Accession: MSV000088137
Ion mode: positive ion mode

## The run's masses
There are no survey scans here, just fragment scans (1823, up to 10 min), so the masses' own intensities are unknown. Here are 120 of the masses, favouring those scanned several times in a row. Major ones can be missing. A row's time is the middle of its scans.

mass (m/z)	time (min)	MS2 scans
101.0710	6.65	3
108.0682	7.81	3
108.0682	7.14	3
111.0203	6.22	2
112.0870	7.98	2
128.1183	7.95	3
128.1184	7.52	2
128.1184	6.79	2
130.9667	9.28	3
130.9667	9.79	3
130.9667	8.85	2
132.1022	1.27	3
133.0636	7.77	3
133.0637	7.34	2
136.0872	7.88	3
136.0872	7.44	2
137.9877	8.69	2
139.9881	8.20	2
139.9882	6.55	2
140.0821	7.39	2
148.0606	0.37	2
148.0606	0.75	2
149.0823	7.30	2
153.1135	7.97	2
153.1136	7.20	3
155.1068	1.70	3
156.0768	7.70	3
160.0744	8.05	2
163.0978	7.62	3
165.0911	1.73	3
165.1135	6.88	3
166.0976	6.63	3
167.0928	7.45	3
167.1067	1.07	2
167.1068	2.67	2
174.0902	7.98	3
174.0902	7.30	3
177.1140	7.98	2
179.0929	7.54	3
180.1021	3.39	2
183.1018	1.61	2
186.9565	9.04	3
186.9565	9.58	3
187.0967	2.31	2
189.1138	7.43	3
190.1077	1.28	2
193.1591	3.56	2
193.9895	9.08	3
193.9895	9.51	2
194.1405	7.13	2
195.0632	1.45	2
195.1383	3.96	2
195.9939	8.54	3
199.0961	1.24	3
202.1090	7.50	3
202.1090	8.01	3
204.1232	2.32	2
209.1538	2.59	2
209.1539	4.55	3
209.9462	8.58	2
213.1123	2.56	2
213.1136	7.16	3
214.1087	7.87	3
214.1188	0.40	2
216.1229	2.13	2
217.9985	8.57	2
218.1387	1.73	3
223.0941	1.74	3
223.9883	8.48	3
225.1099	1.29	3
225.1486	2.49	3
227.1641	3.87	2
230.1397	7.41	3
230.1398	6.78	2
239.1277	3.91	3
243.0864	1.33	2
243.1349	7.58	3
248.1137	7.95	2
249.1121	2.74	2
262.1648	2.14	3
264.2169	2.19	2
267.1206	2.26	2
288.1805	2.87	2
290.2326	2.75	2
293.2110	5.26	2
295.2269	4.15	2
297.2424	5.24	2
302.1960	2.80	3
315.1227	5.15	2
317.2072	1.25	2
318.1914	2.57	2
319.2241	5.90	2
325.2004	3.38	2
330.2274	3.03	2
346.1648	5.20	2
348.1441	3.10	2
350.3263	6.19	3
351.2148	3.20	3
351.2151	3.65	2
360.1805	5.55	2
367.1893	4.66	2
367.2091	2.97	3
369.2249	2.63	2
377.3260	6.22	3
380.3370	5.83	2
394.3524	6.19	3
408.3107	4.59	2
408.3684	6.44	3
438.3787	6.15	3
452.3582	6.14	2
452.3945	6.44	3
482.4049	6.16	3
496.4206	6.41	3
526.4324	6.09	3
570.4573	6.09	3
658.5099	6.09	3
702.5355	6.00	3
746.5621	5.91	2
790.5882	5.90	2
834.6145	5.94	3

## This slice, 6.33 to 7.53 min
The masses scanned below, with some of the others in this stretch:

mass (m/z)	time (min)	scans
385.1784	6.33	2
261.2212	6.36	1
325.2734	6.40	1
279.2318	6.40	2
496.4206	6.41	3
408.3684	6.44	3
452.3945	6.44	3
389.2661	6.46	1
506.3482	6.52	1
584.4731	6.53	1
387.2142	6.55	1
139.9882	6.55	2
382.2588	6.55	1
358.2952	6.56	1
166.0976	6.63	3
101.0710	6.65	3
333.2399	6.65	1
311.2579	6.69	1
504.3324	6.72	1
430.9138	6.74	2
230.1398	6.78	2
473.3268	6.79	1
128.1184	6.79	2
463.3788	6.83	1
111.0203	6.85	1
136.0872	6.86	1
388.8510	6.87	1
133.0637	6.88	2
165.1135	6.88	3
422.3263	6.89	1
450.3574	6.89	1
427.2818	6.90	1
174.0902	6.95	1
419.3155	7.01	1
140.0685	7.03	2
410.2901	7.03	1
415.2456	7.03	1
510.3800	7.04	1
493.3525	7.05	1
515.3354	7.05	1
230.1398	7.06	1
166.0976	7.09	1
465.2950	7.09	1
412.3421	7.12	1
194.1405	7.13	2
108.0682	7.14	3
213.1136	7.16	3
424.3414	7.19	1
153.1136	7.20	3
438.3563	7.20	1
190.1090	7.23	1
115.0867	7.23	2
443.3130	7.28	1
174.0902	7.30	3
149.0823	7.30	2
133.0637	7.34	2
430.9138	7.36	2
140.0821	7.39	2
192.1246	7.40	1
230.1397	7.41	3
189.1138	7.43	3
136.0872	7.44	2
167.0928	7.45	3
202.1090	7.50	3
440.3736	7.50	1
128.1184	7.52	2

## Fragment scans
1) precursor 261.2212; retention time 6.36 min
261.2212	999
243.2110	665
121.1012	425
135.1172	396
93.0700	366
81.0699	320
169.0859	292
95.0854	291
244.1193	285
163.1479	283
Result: Ion formula C18H29O+; adduct and structure open. Likely class: Fatty Acyls.
Fragment ions:
81.0699 C6H9+
93.0700 C7H9+
95.0854 C7H11+
121.1012 C9H13+
135.1172 C10H15+
163.1479 C12H19+
243.2110 C18H27+
261.2212 C18H29O+ (precursor)

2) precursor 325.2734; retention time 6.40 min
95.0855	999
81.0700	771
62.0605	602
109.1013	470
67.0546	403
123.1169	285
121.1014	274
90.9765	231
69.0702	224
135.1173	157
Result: Ion formula C20H37O3+; adduct and structure open.
Fragment ions:
67.0546 C5H7+
69.0702 C5H9+
81.0700 C6H9+
95.0855 C7H11+
109.1013 C8H13+
121.1014 C9H13+
123.1169 C9H15+
135.1173 C10H15+

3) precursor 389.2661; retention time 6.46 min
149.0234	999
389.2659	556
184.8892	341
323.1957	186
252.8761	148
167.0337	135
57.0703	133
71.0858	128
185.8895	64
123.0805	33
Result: Fragments with one fitting formula: 167.0337 C8H7O4+, 71.0858 C5H11+, 57.0703 C4H9+. Formula: undetermined. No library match.

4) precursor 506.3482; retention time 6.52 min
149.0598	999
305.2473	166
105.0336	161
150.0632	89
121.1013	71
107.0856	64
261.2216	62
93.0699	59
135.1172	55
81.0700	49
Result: Tentative formulas, best first: C29H48NO6+, score 0.61. If C29H48NO6+: fragment formulas: 305.2473 C20H33O2+, 261.2216 C18H29O+, 149.0598 C9H9O2+, 135.1172 C10H15+, 121.1013 C9H13+, 107.0856 C8H11+, 105.0336 C7H5O+, 93.0699 C7H9+, 81.0700 C6H9+. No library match.

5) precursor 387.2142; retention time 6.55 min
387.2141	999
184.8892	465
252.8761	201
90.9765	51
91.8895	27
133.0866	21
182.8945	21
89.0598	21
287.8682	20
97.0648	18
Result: Ion formula C21H32NaO5+; adduct and structure open. Another ion of the same compound would help confirm this.

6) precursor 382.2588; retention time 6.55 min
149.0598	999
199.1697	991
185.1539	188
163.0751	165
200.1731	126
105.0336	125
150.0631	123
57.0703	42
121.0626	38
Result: Ion formula C21H36NO5+; adduct and structure open.
Fragment ions:
57.0703 C4H9+
105.0336 C7H5O+
149.0598 C9H9O2+
163.0751 C10H11O2+
185.1539 C11H21O2+
199.1697 C12H23O2+

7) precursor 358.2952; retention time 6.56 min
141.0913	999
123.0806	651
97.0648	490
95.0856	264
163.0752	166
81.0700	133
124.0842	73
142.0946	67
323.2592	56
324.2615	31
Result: Tentative composition C20H40NO4+.
Fragment ions:
81.0700 C6H9+
95.0856 C7H11+
97.0648 C6H9O+
123.0806 C8H11O+
141.0913 C8H13O2+
163.0752 C10H11O2+
323.2592 C20H35O3+

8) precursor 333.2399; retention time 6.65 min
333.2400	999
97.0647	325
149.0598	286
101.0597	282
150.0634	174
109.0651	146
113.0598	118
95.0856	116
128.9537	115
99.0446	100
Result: [M+Na]+ of C19H34O3; best candidate, uncertain: S-Methoprene, COC(C)(C)CCCC(C)CC=CC(C)=CC(=O)OC(C)C.
Fragment ions:
95.0856 C7H11+
97.0647 C6H9O+
99.0446 C5H7O2+
101.0597 C5H9O2+
109.0651 C7H9O+
113.0598 C6H9O2+
333.2400 C19H34NaO3+ (precursor)
Possible structures for C19H34O3 [M+Na]+ (probability):
S-Methoprene, COC(C)(C)CCCC(C)CC=CC(C)=CC(=O)OC(C)C, p=0.58
other, p=0.42

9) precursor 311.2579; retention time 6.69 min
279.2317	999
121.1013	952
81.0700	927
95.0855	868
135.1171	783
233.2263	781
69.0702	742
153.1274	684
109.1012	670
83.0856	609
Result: Appears at about the same time as scan 8, and the two masses fit one molecule, C19H34O3, as [M+Na]+ there and [M+H]+ here. That would make the ion C19H35O3+.
Fragment ions:
69.0702 C5H9+
81.0700 C6H9+
83.0856 C6H11+
95.0855 C7H11+
109.1012 C8H13+
121.1013 C9H13+
135.1171 C10H15+
153.1274 C10H17O+
233.2263 C17H29+
279.2317 C18H31O2+

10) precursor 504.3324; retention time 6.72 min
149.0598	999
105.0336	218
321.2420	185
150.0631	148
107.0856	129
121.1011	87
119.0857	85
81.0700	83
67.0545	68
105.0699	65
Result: Tentative composition C29H46NO6+.
Fragment ions:
67.0545 C5H7+
81.0700 C6H9+
105.0336 C7H5O+
105.0699 C8H9+
107.0856 C8H11+
119.0857 C9H11+
121.1011 C9H13+
149.0598 C9H9O2+
321.2420 C20H33O3+

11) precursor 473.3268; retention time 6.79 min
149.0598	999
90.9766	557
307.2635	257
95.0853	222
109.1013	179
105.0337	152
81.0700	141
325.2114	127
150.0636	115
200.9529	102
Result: Fragments with one fitting formula: 109.1013 C8H13+, 95.0853 C7H11+, 81.0700 C6H9+. Formula: undetermined. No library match.

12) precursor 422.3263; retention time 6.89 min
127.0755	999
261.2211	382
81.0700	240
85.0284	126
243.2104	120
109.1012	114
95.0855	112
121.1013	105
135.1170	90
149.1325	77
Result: Tentative composition C25H44NO4+.
Fragment ions:
81.0700 C6H9+
85.0284 C4H5O2+
95.0855 C7H11+
109.1012 C8H13+
121.1013 C9H13+
127.0755 C7H11O2+
135.1170 C10H15+
149.1325 C11H17+
243.2104 C18H27+
261.2211 C18H29O+

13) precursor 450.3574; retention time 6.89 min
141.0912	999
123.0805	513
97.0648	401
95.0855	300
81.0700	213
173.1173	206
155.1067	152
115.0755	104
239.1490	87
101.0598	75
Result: Tentative composition C27H48NO4+. Likely class: Steroids and steroid derivatives.
Fragment ions:
81.0700 C6H9+
95.0855 C7H11+
97.0648 C6H9O+
101.0598 C5H9O2+
115.0755 C6H11O2+
123.0805 C8H11O+
141.0912 C8H13O2+
155.1067 C9H15O2+
173.1173 C9H17O3+

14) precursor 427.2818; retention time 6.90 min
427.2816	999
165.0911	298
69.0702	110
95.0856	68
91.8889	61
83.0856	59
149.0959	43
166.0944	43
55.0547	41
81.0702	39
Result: Tentative composition C25H40NaO4+. Another ion of the same compound would help confirm this.
Fragment ions:
55.0547 C4H7+
69.0702 C5H9+
81.0702 C6H9+
83.0856 C6H11+
95.0856 C7H11+
149.0959 C10H13O+
165.0911 C10H13O2+
427.2816 C25H40NaO4+ (precursor)

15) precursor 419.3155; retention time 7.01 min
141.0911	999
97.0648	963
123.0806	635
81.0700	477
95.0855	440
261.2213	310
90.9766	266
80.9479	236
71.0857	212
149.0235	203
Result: Tentative composition C26H43O4+.
Fragment ions:
71.0857 C5H11+
81.0700 C6H9+
95.0855 C7H11+
97.0648 C6H9O+
123.0806 C8H11O+
141.0911 C8H13O2+
149.0235 C8H5O3+
261.2213 C18H29O+

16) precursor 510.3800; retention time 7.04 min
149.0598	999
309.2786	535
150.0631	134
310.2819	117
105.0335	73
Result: Tentative formulas, best first: C29H52NO6+, score 0.19. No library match.

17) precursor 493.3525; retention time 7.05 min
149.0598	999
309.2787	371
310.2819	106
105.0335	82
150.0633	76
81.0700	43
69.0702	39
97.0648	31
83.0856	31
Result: C29H49O6+; most likely C29H48O6 as [M+H]+. No structure assigned.
Fragment ions:
81.0700 C6H9+
105.0335 C7H5O+
149.0598 C9H9O2+
309.2787 C20H37O2+
Possible structures for C29H48O6 [M+H]+ (probability):
CCCCCCC(O)CCCCCCCCCCC(=O)OCCOCCOC(=O)c1ccccc1 (in silico), p=0.20
other, p=0.80

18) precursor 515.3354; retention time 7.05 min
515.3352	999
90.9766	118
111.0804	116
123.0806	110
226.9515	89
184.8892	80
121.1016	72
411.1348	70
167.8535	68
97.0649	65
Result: Comes out with scan 17, and the two masses fit one molecule, C29H48O6, as [M+H]+ there and [M+Na]+ here. So this ion is probably C29H48NaO6+.

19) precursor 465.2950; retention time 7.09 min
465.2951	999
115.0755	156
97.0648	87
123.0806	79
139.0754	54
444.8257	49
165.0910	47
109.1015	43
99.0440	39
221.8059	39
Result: Fragments with one fitting formula: 139.0754 C8H11O2+, 123.0806 C8H11O+, 115.0755 C6H11O2+, 109.1015 C8H13+, 99.0440 C5H7O2+, 97.0648 C6H9O+. Tentative formulas, best first: C25H41N2O6+, score 0.23. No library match.

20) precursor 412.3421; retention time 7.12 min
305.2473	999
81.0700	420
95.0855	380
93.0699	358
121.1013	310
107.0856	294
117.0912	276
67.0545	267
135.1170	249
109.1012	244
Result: Tentative composition C24H46NO4+.
Fragment ions:
67.0545 C5H7+
81.0700 C6H9+
93.0699 C7H9+
95.0855 C7H11+
107.0856 C8H11+
109.1012 C8H13+
117.0912 C6H13O2+
121.1013 C9H13+
135.1170 C10H15+

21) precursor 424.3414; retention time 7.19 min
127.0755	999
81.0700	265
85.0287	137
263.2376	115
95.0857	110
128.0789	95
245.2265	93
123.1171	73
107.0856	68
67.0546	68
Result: Tentative formulas, best first: C25H46NO4+, score 0.68. If C25H46NO4+: fragments: 263.2376 C18H31O+, 245.2265 C18H29+, 127.0755 C7H11O2+, 123.1171 C9H15+, 107.0856 C8H11+, 95.0857 C7H11+, 85.0287 C4H5O2+, 81.0700 C6H9+, 67.0546 C5H7+. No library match.

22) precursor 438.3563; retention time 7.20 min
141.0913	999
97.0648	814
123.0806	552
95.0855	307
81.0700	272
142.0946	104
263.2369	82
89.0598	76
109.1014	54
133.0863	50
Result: C26H48NO4+; most likely C26H44O4 as [M+NH4]+. No structure assigned.
Fragment ions:
81.0700 C6H9+
95.0855 C7H11+
97.0648 C6H9O+
109.1014 C8H13+
123.0806 C8H11O+
141.0913 C8H13O2+
263.2369 C18H31O+

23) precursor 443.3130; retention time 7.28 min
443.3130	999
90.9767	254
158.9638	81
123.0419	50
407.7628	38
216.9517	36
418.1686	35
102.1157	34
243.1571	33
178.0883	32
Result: Elutes with scan 22, and the two masses fit one molecule, C26H44O4, as [M+NH4]+ there and [M+Na]+ here. So this ion is probably C26H44NaO4+.

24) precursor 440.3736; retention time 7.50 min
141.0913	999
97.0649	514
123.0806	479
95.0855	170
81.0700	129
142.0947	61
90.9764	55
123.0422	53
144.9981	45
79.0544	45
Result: C26H50NO4+; most likely C26H46O4 as [M+NH4]+. No structure assigned.
Fragment ions:
79.0544 C6H7+
81.0700 C6H9+
95.0855 C7H11+
97.0649 C6H9O+
123.0806 C8H11O+
141.0913 C8H13O2+

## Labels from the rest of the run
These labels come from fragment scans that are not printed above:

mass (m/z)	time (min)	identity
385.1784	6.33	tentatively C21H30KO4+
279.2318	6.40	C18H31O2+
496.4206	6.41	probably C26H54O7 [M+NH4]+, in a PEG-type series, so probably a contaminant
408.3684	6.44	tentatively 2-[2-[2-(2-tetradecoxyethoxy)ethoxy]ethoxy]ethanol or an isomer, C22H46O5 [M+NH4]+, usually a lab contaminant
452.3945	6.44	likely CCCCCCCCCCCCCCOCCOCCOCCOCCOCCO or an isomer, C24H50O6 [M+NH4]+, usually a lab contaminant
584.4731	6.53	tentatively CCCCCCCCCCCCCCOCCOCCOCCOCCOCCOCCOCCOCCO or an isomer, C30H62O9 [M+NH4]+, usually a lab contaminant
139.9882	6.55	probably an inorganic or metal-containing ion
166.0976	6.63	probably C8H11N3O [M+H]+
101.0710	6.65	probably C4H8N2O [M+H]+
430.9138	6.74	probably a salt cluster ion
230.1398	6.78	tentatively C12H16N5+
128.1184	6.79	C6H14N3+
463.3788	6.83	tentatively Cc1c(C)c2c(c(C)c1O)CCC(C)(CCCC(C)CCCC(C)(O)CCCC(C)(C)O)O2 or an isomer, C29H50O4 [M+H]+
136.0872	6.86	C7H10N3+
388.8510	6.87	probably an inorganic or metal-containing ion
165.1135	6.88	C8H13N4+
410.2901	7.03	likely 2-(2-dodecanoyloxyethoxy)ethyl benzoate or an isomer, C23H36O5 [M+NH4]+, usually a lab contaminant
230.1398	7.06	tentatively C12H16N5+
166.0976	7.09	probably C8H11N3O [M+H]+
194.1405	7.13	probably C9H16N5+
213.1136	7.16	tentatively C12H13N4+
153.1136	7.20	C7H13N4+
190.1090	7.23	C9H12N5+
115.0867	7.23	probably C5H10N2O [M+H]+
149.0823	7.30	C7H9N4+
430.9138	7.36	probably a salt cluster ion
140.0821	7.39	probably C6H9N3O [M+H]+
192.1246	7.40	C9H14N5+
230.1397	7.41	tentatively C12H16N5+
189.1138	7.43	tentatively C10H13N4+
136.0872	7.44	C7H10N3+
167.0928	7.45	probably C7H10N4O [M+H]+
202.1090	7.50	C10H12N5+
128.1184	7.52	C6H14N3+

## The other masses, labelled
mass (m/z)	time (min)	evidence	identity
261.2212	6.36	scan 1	C18H29O+
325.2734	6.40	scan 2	C20H37O3+
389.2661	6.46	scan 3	not assigned
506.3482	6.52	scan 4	not assigned
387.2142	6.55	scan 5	probably C21H32NaO5+
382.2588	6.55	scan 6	C21H36NO5+
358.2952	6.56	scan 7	tentatively C20H40NO4+
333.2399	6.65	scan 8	tentatively S-Methoprene, C19H34O3 [M+Na]+
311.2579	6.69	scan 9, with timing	probably [M+H]+ of the molecule that gives 333.2399 (tentatively S-Methoprene)
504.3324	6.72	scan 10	tentatively C29H46NO6+
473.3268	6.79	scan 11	not assigned
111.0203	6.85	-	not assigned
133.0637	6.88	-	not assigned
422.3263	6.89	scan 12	tentatively C25H44NO4+
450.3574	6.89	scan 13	tentatively C27H48NO4+
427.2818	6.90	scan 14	tentatively C25H40NaO4+
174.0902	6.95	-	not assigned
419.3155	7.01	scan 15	tentatively C26H43O4+
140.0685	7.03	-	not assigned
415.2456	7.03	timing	probably [M+Na]+ of the molecule that gives 410.2901 (likely 2-(2-dodecanoyloxyethoxy)ethyl benzoate or an isomer), usually a lab contaminant
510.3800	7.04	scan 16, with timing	probably [M+NH4]+ of the molecule that gives 493.3525 (C29H48O6)
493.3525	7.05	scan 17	probably C29H48O6 [M+H]+
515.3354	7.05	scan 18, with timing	probably [M+Na]+ of the molecule that gives 493.3525 (C29H48O6)
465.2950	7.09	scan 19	not assigned
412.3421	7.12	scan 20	tentatively C24H46NO4+
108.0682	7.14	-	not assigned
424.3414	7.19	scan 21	not assigned
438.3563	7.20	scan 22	probably C26H44O4 [M+NH4]+
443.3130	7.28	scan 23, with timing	probably [M+Na]+ of the molecule that gives 438.3563 (C26H44O4)
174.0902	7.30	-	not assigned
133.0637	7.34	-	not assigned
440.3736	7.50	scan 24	probably C26H46O4 [M+NH4]+

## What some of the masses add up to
- At 6.65 min, 2 masses probably come from one molecule, tentatively S-Methoprene (C19H34O3): 333.2399 [M+Na]+ and 311.2579 [M+H]+.
- At 7.03 min, 2 masses probably come from one molecule, likely 2-(2-dodecanoyloxyethoxy)ethyl benzoate or an isomer (C23H36O5), usually a lab contaminant: 410.2901 [M+NH4]+ and 415.2456 [M+Na]+.
- At 7.05 min, 3 masses probably come from one molecule, C29H48O6: 493.3525 [M+H]+, 515.3354 [M+Na]+ and 510.3800 [M+NH4]+.
- At 7.20 min, 2 masses probably come from one molecule, C26H44O4: 438.3563 [M+NH4]+ and 443.3130 [M+Na]+.